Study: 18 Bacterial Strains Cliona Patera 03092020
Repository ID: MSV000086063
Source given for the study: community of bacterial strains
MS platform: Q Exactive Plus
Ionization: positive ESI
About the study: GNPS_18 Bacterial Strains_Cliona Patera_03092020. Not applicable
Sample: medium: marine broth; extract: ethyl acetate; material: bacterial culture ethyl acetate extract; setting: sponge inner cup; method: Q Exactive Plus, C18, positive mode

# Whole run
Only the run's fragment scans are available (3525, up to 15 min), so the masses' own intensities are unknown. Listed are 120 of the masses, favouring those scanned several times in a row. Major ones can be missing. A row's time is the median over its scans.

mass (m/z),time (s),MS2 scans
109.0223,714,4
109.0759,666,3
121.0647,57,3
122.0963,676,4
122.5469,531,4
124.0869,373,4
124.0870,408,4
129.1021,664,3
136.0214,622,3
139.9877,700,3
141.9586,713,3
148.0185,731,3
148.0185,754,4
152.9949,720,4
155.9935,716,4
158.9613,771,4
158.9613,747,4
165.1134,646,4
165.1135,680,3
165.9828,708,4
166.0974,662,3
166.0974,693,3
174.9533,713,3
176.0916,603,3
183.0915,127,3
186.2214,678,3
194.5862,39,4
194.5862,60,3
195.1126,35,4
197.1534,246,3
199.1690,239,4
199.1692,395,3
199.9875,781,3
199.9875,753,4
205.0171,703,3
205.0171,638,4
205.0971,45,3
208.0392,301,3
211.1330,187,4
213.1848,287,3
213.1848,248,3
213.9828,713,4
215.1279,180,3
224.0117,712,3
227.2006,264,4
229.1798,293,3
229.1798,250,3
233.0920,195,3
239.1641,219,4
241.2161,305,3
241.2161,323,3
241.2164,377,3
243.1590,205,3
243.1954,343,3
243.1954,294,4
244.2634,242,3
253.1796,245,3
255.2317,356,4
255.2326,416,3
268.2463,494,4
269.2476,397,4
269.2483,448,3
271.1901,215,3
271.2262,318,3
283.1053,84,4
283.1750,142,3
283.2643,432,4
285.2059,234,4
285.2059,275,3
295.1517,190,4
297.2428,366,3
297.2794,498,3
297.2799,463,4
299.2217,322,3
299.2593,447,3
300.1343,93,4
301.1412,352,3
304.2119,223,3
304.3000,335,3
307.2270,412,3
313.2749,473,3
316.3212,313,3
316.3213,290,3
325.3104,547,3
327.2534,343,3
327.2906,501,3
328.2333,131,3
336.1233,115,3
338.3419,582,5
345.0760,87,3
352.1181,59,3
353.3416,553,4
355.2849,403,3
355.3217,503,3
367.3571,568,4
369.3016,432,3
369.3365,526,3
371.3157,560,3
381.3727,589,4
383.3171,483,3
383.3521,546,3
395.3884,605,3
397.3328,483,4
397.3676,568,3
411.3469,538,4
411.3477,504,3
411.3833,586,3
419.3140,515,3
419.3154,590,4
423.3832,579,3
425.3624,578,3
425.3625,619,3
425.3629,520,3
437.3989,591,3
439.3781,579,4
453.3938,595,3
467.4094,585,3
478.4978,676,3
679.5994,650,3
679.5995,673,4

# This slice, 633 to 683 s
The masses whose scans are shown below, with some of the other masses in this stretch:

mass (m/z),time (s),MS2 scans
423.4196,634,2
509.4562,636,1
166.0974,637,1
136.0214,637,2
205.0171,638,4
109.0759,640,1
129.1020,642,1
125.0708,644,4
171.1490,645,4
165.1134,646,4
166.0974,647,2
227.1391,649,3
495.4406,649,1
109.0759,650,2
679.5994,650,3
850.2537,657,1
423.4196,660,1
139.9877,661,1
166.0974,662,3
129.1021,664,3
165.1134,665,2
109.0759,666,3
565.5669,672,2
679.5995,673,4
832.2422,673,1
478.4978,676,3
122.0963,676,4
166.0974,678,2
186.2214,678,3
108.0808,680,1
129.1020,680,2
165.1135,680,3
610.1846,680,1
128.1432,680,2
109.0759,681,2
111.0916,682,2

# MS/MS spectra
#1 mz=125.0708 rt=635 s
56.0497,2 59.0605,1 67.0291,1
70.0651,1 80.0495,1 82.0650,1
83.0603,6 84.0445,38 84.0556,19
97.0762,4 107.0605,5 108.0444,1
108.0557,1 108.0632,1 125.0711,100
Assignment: Peaks explained: 107.0605 C6H7N2+, 84.0445 C4H6NO+, 83.0603 C4H7N2+. Composition C6H9N2O+; not identified further. Class: Diazines.

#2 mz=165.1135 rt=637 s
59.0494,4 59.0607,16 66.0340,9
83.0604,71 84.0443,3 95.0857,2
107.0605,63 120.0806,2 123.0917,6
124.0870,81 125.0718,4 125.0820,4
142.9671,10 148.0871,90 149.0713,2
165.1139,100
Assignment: Composition C8H13N4+; not identified further.

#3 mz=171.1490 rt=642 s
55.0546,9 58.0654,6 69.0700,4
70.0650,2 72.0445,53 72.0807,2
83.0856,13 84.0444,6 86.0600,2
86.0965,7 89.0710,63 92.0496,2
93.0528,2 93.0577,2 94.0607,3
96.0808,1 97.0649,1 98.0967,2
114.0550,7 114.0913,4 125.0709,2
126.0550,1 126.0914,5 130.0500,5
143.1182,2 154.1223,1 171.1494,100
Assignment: Fragment formulas: 89.0710 C3H9N2O+, 83.0856 C6H11+, 72.0445 C3H6NO+. C9H19N2O+; most likely C9H18N2O as [M+H]+. No structure assigned.
Structure candidates for C9H18N2O [M+H]+, most likely first:
  3-Cyclohexyl-1,1-dimethylurea, CN(C)C(=O)NC1CCCCC1 37%
  not listed 63%

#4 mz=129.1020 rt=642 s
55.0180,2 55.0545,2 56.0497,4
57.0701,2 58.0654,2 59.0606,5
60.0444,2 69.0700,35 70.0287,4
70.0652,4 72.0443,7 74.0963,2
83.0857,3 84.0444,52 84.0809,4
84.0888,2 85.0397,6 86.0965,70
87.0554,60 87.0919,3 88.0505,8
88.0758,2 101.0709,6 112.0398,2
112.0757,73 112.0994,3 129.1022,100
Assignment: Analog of C3 1 N-Acyl Cadaverine (C=CC(=O)NCCCCCN); mass difference -28.0313, -C2H4. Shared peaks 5, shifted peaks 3. That gives C6H12N2O ([M+H]+). Treat the relationship as a lead only.

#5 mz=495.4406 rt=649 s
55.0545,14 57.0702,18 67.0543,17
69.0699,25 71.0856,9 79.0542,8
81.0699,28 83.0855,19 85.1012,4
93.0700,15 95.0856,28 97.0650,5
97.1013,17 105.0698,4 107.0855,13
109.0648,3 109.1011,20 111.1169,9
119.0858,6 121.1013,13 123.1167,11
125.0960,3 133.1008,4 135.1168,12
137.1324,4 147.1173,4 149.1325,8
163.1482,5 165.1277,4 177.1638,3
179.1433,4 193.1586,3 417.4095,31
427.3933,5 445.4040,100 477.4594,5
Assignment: Level 3: related to MG 24:1, with +C4H6 (+54.0470 Da). (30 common, 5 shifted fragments) Formula C31H58O4, [M+H]+. The formula is firmer than the structure.

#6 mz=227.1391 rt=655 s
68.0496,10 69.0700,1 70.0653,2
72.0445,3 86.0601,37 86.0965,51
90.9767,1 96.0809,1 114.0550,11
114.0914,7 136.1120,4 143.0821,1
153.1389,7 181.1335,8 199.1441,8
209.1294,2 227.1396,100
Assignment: C11H19N2O3+; most likely C11H18N2O3 as [M+H]+. No structure assigned. Class: Carboxylic acids and derivatives.
Structure candidates for C11H18N2O3 [M+H]+, most likely first:
  CC(C)CC1NC(=O)C2C(O)CCN2C1=O 27%
  cyclo(L-Leu-L-4-Hyp), CC(C)CC1NC(=O)C2CC(O)CN2C1=O 12%
  cyclo(2-Hydroxy-Pro-Leu), CC(C)CC1NC(=O)C2(O)CCCN2C1=O 9%
  CCC(C)C1NC(=O)C2C(O)CCN2C1=O 6%
  CC(C)CC1N=C(O)C2CCC(O)N2C1=O 6%
  not listed 40%

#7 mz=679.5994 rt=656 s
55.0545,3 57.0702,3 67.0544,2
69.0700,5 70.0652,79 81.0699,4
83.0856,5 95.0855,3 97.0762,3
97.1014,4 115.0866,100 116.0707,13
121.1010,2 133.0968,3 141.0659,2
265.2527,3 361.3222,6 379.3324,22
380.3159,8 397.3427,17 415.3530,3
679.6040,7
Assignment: Fragments: 397.3427 C23H45N2O3+, 380.3159 C23H42NO3+, 379.3324 C23H43N2O2+, 116.0707 C5H10NO2+, 115.0866 C5H11N2O+, 70.0652 C4H8N+. C41H79N2O5+; most likely C41H78N2O5 as [M+H]+. No structure assigned. Class: Carboxylic acids and derivatives.
Structure candidates for C41H78N2O5 [M+H]+, most likely first:
  CCCCCCCCC=CCCCCCCCC(=O)OC(CCCCCCCCCCCCCCC)CC(=O)NC(CCCN)C(=O)O (in silico) 13%
  CCCCCCCCC=CCCCCCCCC(=O)OC(CCCCCCCCC)CCCCCCCC(=O)NC(CCCN)C(=O)O 6%
  CCCCCCCCC=CCCCCCCCC(=O)OC(CCCCCC)CCCCCCCCCCC(=O)NC(CCCN)C(=O)O (in silico) 3%
  not listed 78%

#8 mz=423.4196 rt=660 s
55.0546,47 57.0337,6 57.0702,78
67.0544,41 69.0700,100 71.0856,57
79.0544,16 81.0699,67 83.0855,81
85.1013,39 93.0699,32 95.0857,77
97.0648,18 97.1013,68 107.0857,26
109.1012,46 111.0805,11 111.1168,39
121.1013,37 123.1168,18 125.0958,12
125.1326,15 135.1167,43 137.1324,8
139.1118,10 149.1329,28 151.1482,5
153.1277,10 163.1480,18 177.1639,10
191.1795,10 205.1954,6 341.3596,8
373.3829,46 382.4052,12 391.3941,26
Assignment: Fragments: 97.1013 C7H13+, 95.0857 C7H11+, 83.0855 C6H11+, 81.0699 C6H9+, 69.0700 C5H9+, 57.0702 C4H9+. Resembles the [M+H]+ spectrum of FA 22:1 (m/z 339.3258); the precursor differs by +C6H12. (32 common, 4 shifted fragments) Likely C28H54O2, observed as [M+H]+. Likely change: C6H12 more (longer chain).

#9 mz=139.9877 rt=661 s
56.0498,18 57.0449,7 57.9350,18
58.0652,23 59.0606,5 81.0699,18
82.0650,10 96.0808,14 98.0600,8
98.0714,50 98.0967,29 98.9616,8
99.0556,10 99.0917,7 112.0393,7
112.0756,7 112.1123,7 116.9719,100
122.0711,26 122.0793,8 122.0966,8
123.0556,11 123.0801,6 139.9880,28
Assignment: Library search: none. No confident formula.

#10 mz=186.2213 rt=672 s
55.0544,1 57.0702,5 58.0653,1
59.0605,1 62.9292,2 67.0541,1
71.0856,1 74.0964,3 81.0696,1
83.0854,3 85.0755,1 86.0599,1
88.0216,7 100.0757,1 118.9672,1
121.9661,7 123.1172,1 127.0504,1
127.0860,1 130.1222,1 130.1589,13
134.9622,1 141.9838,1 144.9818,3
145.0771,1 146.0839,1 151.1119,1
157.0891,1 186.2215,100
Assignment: Composition C12H28N+; not identified further. Class: Organonitrogen compounds.

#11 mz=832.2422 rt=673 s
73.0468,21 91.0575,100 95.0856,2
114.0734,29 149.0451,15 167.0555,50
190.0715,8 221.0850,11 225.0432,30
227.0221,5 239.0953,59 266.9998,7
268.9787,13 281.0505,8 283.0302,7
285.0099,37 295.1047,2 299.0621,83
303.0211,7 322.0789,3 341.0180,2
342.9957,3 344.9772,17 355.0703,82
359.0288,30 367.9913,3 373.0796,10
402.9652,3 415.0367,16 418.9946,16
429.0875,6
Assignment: Reads as siloxane background ion.

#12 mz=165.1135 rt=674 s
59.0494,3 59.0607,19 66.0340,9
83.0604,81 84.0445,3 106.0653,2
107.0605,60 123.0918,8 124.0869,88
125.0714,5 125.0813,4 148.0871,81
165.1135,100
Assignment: Composition C8H13N4+; not identified further.

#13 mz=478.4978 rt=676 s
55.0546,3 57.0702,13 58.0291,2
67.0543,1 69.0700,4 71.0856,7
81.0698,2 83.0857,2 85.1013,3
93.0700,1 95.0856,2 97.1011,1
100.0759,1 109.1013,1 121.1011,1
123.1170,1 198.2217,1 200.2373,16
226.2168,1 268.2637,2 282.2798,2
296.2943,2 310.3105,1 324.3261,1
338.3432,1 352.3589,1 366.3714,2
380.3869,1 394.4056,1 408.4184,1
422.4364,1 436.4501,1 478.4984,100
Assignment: [M+H]+ of C32H63NO; a weak lead is N-[(Z)-octadec-9-enyl]tetradecanamide, CCCCCCCCC=CCCCCCCCCNC(=O)CCCCCCCCCCCCC or something close to it. Class: Fatty Acyls.

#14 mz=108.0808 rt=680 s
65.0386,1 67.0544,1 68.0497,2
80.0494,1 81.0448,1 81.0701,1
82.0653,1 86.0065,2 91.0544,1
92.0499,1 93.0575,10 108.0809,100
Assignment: C7H10N+; most likely C7H9N as [M+H]+. No structure assigned.

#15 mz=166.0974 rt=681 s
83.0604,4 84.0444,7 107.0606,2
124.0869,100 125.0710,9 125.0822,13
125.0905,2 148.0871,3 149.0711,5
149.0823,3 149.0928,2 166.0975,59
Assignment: Assigned product ions: 125.0710 C6H9N2O+, 124.0869 C6H10N3+, 84.0444 C4H6NO+. C8H12N3O+; most likely C8H11N3O as [M+H]+. No structure assigned.
Structure candidates for C8H11N3O [M+H]+, most likely first:
  N-(2,5-dimethylpyrimidin-4-yl)acetamide, CC(=O)Nc1nc(C)ncc1C (in silico) 9%
  CC(=O)Nc1cnc(C)nc1C (in silico) 4%
  CC(=O)Nc1nc(C)cnc1C (in silico) 4%
  not listed 83%

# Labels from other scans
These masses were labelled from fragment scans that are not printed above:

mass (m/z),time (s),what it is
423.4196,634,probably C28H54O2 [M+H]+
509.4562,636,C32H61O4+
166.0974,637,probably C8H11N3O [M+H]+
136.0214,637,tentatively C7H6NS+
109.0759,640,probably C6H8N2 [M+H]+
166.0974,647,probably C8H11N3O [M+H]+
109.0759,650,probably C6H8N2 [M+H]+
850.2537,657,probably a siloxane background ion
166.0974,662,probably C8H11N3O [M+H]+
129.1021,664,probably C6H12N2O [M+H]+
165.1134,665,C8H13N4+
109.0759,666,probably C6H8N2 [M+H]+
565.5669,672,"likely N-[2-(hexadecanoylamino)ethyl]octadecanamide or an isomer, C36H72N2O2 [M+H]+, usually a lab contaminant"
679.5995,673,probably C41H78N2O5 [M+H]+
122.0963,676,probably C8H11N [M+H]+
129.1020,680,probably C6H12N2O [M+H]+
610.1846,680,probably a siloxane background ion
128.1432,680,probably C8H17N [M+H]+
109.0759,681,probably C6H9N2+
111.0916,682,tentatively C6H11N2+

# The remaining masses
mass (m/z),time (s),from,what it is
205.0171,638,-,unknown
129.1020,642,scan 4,probably C6H12N2O [M+H]+
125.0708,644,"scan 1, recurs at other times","C6H9N2O+ (perhaps background, or a peak's tail)"
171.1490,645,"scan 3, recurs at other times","probably C9H18N2O [M+H]+ (perhaps background, or a peak's tail)"
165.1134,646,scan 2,C8H13N4+
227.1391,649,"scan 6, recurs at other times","probably C11H18N2O3 [M+H]+ (perhaps background, or a peak's tail)"
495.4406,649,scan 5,probably C31H58O4 [M+H]+
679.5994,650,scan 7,probably C41H78N2O5 [M+H]+
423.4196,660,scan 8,probably C28H54O2 [M+H]+
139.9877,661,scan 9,unknown
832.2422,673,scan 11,probably a siloxane background ion
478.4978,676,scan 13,"tentatively N-[(Z)-octadec-9-enyl]tetradecanamide or an isomer, C32H63NO [M+H]+"
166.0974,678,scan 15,probably C8H11N3O [M+H]+
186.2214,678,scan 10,C12H28N+
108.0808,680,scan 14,probably C7H9N [M+H]+
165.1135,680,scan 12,C8H13N4+